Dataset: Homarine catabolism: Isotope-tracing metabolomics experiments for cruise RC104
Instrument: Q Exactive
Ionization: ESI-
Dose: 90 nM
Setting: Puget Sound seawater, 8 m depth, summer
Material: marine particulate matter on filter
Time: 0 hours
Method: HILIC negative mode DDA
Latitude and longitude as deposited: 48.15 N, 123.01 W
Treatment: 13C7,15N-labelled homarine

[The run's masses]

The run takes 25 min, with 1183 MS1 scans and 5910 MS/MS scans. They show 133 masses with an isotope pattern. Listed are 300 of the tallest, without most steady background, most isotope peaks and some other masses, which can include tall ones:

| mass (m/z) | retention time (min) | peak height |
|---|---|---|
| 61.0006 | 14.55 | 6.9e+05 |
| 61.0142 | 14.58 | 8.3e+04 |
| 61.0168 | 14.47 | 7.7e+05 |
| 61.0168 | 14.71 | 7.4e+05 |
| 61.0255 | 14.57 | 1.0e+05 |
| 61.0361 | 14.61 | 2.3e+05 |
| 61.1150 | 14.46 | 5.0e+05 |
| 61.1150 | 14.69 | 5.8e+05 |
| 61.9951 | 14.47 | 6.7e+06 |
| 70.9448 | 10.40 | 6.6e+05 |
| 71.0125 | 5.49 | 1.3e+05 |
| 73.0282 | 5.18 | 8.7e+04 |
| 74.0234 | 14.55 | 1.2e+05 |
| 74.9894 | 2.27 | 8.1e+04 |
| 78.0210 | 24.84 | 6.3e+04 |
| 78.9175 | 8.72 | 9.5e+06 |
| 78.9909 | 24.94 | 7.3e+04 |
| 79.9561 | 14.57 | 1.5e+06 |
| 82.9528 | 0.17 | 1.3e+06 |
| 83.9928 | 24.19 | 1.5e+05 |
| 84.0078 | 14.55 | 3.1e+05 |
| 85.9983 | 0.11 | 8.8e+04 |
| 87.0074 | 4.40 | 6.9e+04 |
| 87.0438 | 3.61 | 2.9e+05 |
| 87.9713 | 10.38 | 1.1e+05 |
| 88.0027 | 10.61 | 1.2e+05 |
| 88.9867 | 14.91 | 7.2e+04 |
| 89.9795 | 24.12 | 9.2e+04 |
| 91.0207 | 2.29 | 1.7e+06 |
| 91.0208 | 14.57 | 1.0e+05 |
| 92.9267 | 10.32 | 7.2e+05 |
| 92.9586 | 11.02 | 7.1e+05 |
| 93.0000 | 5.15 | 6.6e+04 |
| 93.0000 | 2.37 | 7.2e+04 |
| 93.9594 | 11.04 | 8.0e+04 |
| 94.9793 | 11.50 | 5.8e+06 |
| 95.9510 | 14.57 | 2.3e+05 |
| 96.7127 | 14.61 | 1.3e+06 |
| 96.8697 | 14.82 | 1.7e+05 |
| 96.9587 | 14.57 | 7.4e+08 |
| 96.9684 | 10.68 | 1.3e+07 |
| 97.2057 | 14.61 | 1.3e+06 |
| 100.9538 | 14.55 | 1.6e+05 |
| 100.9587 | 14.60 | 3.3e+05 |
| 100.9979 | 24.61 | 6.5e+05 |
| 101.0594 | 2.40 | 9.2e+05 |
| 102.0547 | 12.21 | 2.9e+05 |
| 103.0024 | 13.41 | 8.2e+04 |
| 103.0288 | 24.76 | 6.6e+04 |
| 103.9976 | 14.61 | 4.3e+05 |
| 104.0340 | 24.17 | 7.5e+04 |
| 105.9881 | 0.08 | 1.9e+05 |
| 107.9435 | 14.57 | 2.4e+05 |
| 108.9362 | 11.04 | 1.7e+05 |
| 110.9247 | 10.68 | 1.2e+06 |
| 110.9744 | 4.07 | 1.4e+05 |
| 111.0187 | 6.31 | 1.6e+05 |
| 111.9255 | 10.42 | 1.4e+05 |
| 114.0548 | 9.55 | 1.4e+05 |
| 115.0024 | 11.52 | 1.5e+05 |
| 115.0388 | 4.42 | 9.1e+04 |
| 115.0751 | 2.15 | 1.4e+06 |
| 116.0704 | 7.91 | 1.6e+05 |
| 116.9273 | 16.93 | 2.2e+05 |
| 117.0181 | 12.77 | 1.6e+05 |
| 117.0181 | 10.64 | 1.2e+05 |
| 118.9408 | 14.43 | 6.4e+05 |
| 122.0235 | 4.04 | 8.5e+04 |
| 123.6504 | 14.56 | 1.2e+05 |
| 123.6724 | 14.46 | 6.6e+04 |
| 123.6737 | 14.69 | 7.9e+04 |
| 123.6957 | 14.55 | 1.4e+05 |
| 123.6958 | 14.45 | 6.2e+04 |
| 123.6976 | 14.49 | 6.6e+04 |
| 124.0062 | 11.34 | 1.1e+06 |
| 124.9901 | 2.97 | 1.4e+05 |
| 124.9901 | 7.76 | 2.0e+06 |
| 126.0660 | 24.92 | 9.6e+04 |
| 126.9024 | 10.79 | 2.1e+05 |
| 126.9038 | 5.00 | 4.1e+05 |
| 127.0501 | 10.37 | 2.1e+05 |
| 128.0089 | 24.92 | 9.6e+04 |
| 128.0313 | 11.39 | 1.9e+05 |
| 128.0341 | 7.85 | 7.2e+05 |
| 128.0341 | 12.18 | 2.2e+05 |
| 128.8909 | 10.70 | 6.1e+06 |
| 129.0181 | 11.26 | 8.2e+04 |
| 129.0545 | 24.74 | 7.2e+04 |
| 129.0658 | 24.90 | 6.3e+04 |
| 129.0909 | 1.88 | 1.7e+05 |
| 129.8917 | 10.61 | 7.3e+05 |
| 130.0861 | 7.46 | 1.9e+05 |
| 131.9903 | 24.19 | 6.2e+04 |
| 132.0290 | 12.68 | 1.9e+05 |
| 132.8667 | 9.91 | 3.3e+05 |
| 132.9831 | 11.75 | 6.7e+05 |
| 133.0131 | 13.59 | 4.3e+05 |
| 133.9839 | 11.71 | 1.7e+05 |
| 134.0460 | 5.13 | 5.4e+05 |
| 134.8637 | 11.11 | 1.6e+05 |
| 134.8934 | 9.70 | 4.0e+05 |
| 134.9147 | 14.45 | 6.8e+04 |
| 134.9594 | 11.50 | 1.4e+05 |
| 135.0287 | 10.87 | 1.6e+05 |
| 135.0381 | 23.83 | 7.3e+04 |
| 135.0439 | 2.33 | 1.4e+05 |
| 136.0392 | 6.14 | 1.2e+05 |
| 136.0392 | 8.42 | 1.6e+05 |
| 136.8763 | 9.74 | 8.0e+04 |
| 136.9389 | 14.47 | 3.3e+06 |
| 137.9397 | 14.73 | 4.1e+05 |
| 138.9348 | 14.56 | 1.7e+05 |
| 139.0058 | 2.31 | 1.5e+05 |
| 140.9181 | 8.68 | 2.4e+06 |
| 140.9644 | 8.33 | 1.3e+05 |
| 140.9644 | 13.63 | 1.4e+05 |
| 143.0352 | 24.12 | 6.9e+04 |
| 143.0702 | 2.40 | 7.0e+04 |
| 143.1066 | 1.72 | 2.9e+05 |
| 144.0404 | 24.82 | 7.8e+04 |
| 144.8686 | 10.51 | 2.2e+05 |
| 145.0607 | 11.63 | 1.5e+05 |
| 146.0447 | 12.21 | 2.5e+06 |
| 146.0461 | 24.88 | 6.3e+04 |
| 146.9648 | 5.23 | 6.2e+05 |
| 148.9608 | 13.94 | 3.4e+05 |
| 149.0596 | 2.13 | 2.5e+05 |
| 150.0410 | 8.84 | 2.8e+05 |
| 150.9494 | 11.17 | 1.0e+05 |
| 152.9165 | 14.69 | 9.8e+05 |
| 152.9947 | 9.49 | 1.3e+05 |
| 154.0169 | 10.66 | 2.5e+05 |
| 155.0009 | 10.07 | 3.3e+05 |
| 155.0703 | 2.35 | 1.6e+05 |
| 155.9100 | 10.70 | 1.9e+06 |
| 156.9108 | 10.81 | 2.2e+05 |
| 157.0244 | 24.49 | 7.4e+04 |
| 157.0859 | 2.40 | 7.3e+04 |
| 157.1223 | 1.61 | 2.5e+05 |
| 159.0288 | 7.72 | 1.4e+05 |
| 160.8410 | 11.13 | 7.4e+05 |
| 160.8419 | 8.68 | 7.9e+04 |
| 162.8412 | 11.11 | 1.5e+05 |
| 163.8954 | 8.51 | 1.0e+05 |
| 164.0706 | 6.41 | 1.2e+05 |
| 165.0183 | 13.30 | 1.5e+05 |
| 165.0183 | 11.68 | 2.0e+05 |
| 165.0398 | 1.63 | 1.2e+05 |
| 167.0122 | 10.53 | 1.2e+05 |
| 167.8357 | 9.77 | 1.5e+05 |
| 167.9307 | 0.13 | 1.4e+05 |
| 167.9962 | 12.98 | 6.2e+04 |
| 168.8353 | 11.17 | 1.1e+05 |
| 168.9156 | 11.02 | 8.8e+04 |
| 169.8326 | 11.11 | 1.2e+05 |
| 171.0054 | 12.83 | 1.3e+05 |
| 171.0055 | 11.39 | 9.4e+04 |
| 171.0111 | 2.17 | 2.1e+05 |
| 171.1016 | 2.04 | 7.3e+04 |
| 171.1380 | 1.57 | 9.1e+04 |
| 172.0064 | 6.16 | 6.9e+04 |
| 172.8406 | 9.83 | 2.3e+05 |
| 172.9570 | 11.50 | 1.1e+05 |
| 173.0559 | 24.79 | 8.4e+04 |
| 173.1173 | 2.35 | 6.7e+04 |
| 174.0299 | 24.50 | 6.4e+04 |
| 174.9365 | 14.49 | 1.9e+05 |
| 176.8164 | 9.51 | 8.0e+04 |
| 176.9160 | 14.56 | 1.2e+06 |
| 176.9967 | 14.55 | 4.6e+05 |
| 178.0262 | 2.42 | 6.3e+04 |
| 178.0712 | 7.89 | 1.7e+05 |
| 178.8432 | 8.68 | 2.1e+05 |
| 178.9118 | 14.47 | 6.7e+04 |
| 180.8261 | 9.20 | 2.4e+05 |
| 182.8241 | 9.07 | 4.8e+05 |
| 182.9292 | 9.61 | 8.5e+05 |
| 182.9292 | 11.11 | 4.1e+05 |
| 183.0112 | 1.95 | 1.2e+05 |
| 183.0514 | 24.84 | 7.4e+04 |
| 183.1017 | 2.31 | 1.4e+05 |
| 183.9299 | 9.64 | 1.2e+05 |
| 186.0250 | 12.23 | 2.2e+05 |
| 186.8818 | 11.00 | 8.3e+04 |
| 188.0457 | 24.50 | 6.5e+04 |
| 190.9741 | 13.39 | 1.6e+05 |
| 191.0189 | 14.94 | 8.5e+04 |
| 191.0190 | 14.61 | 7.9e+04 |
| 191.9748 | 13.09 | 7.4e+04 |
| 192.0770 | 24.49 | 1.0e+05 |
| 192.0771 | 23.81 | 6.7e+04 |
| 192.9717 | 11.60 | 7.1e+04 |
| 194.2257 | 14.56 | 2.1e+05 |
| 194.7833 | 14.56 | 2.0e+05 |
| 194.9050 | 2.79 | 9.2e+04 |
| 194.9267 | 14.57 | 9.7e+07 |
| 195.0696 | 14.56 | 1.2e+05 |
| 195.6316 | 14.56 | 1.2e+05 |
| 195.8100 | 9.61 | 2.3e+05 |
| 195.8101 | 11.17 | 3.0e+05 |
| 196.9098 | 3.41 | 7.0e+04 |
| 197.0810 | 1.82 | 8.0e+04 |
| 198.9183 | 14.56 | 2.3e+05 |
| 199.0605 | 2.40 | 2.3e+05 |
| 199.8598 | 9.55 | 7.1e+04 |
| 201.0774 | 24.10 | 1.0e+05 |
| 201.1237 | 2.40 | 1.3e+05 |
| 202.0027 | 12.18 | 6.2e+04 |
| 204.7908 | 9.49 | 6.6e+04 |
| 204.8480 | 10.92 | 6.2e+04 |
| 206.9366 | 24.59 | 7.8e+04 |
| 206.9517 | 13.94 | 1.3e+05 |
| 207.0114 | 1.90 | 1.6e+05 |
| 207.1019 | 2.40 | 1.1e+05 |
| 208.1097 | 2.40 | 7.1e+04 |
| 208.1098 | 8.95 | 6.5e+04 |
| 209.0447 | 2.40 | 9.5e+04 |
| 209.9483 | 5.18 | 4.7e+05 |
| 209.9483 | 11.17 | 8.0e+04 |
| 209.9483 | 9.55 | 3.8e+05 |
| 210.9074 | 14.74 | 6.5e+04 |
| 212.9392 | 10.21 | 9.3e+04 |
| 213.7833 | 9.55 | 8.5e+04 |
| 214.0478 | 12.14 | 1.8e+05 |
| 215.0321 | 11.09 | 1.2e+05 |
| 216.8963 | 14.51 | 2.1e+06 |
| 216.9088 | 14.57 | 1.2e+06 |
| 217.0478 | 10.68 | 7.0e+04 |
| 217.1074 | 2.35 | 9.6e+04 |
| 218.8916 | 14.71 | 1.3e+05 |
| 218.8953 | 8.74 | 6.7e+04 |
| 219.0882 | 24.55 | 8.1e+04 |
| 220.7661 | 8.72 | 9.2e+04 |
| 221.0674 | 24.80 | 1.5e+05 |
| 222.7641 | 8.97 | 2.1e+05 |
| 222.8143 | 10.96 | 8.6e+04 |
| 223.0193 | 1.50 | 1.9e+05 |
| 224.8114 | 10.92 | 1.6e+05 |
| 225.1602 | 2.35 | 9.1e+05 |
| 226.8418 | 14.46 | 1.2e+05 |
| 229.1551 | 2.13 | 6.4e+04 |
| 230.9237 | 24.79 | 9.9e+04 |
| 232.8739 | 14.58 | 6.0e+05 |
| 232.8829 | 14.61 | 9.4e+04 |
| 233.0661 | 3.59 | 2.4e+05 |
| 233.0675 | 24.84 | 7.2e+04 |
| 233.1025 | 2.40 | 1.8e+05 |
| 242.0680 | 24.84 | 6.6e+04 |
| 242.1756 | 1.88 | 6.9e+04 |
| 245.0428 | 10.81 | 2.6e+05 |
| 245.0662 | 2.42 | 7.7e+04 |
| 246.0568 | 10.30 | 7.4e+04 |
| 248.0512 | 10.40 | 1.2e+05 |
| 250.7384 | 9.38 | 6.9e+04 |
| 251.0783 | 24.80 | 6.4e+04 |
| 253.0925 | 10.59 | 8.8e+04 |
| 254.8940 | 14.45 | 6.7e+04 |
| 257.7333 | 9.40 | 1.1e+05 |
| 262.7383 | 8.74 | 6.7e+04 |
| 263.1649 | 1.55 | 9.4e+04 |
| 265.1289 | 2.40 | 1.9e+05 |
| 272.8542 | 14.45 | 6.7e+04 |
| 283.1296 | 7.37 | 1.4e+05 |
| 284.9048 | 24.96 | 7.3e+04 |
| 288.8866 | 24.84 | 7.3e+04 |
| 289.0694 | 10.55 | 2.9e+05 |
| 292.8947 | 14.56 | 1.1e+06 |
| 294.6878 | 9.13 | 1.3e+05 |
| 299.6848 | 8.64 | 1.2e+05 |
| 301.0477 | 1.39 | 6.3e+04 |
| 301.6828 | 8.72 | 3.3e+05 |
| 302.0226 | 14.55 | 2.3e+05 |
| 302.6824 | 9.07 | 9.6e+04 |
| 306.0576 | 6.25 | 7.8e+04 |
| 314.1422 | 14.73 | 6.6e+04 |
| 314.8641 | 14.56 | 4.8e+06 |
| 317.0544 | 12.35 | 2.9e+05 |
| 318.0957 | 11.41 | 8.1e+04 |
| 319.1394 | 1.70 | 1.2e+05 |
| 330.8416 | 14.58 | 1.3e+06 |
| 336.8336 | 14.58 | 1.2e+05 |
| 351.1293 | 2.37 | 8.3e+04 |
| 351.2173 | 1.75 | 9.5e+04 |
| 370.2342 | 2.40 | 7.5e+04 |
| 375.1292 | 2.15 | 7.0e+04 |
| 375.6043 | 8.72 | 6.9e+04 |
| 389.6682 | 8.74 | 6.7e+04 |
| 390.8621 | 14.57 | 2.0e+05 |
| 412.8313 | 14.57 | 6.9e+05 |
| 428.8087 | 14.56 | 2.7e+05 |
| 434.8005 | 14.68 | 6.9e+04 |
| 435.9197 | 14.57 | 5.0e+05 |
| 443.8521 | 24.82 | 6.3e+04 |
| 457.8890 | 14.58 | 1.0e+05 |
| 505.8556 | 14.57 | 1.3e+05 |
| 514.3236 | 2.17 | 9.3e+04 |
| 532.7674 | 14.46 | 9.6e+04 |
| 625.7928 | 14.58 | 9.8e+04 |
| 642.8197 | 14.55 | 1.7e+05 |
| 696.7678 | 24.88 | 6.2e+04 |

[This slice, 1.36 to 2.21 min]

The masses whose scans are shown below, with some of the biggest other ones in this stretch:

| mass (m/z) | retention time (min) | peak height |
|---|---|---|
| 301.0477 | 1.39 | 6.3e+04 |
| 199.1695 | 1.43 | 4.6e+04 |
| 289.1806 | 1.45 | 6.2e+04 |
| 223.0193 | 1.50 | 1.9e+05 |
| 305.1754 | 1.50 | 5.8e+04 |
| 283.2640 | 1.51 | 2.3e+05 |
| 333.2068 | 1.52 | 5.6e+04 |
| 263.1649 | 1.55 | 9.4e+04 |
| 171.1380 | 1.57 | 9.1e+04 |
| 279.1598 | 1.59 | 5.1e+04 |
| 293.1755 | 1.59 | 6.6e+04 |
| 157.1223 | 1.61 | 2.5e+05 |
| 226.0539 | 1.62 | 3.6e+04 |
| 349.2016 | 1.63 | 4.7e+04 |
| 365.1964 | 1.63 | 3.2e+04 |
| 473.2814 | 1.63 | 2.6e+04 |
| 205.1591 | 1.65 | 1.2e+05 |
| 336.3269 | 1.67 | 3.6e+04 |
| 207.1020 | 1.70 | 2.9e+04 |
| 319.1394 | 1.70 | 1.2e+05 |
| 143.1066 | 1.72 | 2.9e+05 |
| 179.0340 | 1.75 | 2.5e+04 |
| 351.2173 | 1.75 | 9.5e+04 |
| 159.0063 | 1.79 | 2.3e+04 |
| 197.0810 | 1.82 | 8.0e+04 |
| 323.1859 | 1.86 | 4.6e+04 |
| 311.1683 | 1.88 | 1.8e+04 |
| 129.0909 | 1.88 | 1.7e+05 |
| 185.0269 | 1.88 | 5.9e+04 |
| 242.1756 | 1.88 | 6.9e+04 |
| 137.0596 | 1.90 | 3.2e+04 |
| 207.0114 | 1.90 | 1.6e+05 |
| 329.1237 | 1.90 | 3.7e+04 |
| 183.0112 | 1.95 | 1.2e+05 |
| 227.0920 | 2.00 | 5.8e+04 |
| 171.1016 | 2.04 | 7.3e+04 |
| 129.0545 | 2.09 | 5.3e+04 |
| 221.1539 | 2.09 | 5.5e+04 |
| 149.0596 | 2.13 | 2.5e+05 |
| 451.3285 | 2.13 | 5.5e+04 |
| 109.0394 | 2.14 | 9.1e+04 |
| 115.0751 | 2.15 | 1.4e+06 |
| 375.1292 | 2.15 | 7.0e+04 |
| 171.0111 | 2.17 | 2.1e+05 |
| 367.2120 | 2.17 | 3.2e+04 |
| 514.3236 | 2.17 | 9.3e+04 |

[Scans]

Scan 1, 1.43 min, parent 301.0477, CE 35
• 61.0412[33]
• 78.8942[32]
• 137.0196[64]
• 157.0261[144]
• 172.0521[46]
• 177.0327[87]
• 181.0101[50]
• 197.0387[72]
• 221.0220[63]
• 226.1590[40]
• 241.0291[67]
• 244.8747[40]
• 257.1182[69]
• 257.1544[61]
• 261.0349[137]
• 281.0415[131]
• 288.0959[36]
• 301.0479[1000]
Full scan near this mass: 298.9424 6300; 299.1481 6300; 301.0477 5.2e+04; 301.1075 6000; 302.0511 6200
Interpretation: Mass differences fit HF to 281.0415.

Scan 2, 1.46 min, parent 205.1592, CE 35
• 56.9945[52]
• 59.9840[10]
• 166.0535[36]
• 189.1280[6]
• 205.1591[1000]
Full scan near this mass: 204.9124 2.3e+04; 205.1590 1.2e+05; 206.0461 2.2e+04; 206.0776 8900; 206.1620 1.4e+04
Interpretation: Ion formula probably C14H21O-. May be an in-source fragment.

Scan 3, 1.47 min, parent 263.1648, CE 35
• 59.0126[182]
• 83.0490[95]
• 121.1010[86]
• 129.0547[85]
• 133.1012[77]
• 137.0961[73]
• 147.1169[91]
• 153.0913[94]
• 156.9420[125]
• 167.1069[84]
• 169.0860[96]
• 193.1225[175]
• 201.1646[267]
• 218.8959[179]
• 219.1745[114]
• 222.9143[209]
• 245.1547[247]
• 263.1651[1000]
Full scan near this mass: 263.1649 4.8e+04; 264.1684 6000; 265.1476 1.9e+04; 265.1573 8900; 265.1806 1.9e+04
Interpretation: The ion is C16H23O3-. A better scan would help confirm this.

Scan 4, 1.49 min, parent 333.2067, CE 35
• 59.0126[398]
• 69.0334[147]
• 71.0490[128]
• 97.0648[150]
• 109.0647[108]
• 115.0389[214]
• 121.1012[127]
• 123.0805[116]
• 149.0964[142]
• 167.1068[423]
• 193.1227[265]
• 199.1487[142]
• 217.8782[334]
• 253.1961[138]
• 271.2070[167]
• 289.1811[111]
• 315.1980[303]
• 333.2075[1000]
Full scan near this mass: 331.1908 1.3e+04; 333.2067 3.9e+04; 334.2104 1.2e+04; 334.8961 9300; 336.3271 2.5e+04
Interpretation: Likely formula C20H30O4 ([M-H]-, ion C20H29O4-).

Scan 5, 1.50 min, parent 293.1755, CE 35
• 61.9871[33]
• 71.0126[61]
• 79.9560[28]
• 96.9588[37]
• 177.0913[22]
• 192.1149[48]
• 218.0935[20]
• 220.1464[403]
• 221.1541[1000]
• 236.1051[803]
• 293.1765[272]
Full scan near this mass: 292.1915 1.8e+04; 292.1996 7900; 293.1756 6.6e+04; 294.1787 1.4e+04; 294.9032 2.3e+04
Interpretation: The ion is C17H25O4-. A better scan would help confirm this.

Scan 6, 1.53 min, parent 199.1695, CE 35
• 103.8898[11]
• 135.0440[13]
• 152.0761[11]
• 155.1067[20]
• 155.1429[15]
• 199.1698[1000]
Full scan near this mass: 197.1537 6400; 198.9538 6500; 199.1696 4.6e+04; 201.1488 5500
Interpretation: Ion formula probably C12H23O2-. A better scan would help confirm this.

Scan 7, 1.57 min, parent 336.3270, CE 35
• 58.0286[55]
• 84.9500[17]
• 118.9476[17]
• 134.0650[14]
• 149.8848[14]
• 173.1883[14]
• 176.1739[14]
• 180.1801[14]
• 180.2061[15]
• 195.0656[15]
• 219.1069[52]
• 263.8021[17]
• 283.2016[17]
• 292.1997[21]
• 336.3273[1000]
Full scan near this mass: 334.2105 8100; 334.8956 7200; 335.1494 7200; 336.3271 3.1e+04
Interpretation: Ion formula probably C22H42NO-. A better scan would help confirm this.

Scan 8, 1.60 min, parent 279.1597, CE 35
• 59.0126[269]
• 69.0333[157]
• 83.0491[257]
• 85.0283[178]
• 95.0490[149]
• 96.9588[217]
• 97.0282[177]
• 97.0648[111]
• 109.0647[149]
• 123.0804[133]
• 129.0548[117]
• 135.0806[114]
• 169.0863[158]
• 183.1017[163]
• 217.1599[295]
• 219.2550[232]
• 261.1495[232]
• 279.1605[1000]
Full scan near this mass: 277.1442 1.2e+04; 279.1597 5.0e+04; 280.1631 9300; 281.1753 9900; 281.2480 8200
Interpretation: Likely formula C16H24O4 ([M-H]-, ion C16H23O4-).

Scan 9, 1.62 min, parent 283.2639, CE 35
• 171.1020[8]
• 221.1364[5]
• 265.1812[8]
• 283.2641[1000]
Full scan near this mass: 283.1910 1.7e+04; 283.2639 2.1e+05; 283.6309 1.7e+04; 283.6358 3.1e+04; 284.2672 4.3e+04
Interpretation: The ion is C18H35O2-.

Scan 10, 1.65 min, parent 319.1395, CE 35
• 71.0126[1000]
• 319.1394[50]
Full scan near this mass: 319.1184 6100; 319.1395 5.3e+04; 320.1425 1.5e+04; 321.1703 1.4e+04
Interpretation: Ion formula probably C14H23O8-.

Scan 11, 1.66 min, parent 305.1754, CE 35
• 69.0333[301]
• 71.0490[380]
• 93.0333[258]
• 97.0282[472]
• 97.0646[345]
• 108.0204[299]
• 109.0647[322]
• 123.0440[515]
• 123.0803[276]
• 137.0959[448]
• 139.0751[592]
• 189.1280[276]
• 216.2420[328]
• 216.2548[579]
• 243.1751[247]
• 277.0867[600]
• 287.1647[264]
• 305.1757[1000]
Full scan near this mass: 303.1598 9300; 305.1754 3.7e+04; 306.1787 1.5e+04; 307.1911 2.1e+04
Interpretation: The ion is C18H25O4-.

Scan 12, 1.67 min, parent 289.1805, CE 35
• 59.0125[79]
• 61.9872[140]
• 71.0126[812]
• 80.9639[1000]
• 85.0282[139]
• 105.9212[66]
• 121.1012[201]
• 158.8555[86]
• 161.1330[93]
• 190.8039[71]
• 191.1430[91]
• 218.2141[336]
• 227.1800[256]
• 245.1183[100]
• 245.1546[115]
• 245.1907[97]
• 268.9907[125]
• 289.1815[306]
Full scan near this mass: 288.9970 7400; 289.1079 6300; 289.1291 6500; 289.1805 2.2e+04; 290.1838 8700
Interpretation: Elutes with scan 4, whose fragments include this mass, so it may be a piece formed before the scan. Without that clue: Ion formula probably C18H25O3-.

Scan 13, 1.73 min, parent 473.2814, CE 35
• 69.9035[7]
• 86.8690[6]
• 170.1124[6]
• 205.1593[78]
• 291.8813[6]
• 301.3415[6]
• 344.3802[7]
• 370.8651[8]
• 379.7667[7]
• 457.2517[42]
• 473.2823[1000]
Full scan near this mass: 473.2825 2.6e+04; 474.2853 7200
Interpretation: Ion formula probably C28H42O4P-. A better scan would help confirm this.

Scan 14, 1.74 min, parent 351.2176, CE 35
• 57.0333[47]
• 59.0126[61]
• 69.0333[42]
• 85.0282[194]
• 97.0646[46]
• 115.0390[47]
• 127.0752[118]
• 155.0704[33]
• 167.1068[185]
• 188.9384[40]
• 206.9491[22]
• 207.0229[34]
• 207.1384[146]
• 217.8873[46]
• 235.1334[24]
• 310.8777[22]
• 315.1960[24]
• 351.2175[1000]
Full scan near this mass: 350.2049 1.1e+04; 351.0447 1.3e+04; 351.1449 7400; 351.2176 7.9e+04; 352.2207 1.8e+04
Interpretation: Likely formula C20H32O5 ([M-H]-, ion C20H31O5-).

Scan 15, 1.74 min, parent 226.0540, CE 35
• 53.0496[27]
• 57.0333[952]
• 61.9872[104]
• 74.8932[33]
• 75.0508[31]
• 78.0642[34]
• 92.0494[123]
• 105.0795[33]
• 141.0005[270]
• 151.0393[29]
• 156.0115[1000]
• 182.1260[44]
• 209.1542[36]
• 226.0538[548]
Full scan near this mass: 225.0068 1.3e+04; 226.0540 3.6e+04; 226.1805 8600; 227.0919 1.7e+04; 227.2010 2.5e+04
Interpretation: The ion is C10H12NO3S-.

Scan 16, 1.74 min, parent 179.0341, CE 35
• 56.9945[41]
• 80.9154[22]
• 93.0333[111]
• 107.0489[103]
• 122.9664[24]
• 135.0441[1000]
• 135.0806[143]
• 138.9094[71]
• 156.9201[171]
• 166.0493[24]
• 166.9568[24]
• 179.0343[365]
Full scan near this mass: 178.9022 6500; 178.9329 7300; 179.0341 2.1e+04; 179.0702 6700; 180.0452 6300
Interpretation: Mass differences fit CO2 to 135.0441. The spectrum may be mixed.

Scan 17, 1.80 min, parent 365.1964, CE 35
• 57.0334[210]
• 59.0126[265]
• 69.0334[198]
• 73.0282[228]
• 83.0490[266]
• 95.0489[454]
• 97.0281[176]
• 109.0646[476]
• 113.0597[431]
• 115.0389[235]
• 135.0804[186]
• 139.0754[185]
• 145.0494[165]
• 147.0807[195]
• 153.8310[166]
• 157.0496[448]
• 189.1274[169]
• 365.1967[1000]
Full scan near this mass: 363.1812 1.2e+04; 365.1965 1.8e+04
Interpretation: Likely formula C20H30O6 ([M-H]-, ion C20H29O6-).

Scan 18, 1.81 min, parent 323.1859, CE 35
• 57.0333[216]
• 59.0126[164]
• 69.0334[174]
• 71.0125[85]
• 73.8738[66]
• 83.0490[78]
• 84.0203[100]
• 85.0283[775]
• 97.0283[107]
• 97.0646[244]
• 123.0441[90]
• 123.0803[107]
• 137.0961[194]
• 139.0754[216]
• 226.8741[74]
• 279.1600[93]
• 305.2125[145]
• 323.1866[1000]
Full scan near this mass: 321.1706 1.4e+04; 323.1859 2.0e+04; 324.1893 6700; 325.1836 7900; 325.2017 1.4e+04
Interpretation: Ion formula probably C18H27O5-.

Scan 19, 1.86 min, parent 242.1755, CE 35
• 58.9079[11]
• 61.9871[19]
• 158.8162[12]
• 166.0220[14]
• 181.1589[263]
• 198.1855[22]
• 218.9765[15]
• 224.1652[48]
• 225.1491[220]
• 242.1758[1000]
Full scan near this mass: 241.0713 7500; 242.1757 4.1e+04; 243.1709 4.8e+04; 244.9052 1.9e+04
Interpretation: The ion is C13H24NO3-. A better scan would help confirm this.

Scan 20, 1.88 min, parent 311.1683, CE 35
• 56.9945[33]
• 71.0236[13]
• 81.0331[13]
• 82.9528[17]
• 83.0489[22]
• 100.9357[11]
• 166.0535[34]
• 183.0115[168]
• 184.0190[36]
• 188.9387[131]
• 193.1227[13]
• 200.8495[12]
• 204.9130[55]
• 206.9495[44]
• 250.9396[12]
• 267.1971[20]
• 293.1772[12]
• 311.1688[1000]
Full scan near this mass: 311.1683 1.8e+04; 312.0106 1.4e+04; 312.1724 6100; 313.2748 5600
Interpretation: Likely formula C17H28O3S ([M-H]-, ion C17H27O3S-).

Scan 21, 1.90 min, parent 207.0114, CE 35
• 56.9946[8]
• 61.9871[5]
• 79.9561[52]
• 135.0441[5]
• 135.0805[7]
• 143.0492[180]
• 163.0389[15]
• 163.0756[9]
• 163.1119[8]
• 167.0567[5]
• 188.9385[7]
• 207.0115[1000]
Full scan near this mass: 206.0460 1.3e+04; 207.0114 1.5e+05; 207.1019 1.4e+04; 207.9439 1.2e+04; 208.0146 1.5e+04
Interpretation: [M-H]- of C10H8O3S; best candidate, uncertain: 2-Naphthalenesulfonic acid, O=S(=O)(O)c1ccc2ccccc2c1.

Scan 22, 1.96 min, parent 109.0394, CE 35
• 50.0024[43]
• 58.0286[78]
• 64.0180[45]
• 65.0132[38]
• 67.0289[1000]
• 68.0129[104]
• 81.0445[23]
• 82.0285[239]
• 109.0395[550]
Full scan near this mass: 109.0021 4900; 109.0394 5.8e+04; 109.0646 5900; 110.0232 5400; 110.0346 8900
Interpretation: Mass differences fit HCN to 82.0285, C2H2O to 67.0289.

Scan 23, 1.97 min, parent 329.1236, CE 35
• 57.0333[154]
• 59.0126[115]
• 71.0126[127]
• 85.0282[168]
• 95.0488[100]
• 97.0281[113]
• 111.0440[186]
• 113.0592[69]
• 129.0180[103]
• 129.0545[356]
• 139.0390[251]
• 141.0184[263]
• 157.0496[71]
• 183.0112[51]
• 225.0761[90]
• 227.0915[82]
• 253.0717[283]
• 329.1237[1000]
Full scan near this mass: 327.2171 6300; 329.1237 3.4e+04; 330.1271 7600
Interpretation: Likely formula C15H22O8 ([M-H]-, ion C15H21O8-).

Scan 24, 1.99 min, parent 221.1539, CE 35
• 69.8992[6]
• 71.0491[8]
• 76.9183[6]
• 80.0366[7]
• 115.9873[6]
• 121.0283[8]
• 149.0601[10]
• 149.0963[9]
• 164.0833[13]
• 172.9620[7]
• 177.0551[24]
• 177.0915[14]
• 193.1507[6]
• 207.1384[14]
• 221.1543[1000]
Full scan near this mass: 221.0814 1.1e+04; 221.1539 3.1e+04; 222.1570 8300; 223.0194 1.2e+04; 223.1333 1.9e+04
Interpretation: Ion formula probably C14H21O2-. May be an in-source fragment.

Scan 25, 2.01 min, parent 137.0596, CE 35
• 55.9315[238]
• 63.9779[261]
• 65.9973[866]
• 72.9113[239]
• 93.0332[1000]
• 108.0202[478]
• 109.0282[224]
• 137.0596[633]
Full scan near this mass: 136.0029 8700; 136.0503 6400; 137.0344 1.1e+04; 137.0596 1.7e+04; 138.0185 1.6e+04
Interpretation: Mass differences fit C2H4 to 109.0282. By mass alone: 108.0202 C4H2N3O-.

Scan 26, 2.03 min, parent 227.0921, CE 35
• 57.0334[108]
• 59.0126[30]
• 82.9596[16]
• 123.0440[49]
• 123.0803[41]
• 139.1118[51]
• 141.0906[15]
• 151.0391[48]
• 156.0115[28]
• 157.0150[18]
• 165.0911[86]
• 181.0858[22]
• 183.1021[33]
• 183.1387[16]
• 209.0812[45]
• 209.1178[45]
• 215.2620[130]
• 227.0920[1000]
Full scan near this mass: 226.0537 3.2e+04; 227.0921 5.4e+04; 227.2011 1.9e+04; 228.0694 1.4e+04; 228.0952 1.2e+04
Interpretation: Ion formula probably C11H15O5-.

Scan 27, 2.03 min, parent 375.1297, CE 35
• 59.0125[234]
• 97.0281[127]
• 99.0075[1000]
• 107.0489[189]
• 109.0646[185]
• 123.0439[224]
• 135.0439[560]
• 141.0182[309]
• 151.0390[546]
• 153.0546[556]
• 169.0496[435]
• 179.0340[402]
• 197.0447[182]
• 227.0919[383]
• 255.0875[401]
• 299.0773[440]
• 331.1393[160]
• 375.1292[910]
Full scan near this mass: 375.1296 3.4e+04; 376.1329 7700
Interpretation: The ion is C16H23O10-.

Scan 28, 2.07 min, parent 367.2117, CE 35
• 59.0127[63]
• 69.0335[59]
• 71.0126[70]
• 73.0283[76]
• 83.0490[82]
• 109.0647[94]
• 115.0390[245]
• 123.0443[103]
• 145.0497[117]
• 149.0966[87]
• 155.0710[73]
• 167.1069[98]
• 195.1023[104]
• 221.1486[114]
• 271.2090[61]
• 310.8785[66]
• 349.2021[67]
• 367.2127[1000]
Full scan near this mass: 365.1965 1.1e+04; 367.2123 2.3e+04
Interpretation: Ion formula probably C20H31O6-.

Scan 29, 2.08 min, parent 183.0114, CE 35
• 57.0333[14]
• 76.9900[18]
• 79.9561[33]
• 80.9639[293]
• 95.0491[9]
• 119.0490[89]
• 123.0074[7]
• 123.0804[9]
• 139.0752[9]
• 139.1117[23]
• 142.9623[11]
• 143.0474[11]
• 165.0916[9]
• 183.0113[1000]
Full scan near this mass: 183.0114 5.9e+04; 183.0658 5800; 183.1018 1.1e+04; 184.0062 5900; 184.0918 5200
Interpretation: The ion is C8H7O3S-. May be an in-source fragment.

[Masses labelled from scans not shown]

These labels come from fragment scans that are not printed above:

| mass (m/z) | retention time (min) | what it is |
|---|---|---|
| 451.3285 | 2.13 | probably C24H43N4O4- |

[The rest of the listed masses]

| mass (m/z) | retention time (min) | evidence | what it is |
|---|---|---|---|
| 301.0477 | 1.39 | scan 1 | no label |
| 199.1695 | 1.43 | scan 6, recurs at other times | tentatively C12H23O2- (perhaps background, or a peak's tail) |
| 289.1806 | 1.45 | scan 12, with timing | C18H25O3-, probably an in-source fragment of the molecule that gives 333.2068 (C20H30O4) |
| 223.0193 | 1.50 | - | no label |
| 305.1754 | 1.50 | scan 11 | probably C18H25O4- |
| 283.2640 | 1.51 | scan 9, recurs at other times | probably C18H35O2- (perhaps background, or a peak's tail) |
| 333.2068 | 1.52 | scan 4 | probably C20H30O4 [M-H]- |
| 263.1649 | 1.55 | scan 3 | probably C16H23O3- |
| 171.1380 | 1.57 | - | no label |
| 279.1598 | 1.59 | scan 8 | probably C16H24O4 [M-H]- |
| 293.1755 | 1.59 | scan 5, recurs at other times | probably C17H25O4- (perhaps background, or a peak's tail) |
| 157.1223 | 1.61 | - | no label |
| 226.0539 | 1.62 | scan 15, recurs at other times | probably C10H12NO3S- (perhaps background, or a peak's tail) |
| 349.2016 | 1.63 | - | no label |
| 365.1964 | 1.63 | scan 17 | probably C20H30O6 [M-H]- |
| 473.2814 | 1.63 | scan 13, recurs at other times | tentatively C28H42O4P- (perhaps background, or a peak's tail) |
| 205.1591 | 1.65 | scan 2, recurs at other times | tentatively C14H21O- (perhaps background, or a peak's tail) |
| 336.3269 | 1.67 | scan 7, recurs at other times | tentatively C22H42NO- (perhaps background, or a peak's tail) |
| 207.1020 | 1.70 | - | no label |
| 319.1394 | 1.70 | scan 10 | tentatively C14H23O8- |
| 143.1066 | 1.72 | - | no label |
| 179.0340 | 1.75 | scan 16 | no label |
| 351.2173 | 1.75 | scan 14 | probably C20H32O5 [M-H]- |
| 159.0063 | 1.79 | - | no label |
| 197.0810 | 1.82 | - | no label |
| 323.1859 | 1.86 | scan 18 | tentatively C18H27O5- |
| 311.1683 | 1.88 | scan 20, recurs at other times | probably C17H28O3S [M-H]- (perhaps background, or a peak's tail) |
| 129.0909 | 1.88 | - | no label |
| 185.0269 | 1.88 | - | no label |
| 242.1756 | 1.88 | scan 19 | probably C13H24NO3- |
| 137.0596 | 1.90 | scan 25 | no label |
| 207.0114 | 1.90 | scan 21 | tentatively 2-Naphthalenesulfonic acid, C10H8O3S [M-H]-, usually a lab contaminant |
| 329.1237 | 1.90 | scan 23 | probably C15H22O8 [M-H]- |
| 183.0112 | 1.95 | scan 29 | probably C8H7O3S- |
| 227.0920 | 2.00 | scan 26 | tentatively C11H15O5- |
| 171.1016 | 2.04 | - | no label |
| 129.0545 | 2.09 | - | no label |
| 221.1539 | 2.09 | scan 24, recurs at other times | tentatively C14H21O2- (perhaps background, or a peak's tail) |
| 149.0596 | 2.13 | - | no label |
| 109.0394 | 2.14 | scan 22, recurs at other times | no label (perhaps background, or a peak's tail) |
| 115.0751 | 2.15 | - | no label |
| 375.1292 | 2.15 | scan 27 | probably C16H23O10- |
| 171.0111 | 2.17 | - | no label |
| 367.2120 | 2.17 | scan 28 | tentatively C20H31O6- |
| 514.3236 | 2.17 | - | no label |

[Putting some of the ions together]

- At 1.52 min, 2 masses probably come from one molecule, C20H30O4: 333.2068 [M-H]- and 289.1806 fragment.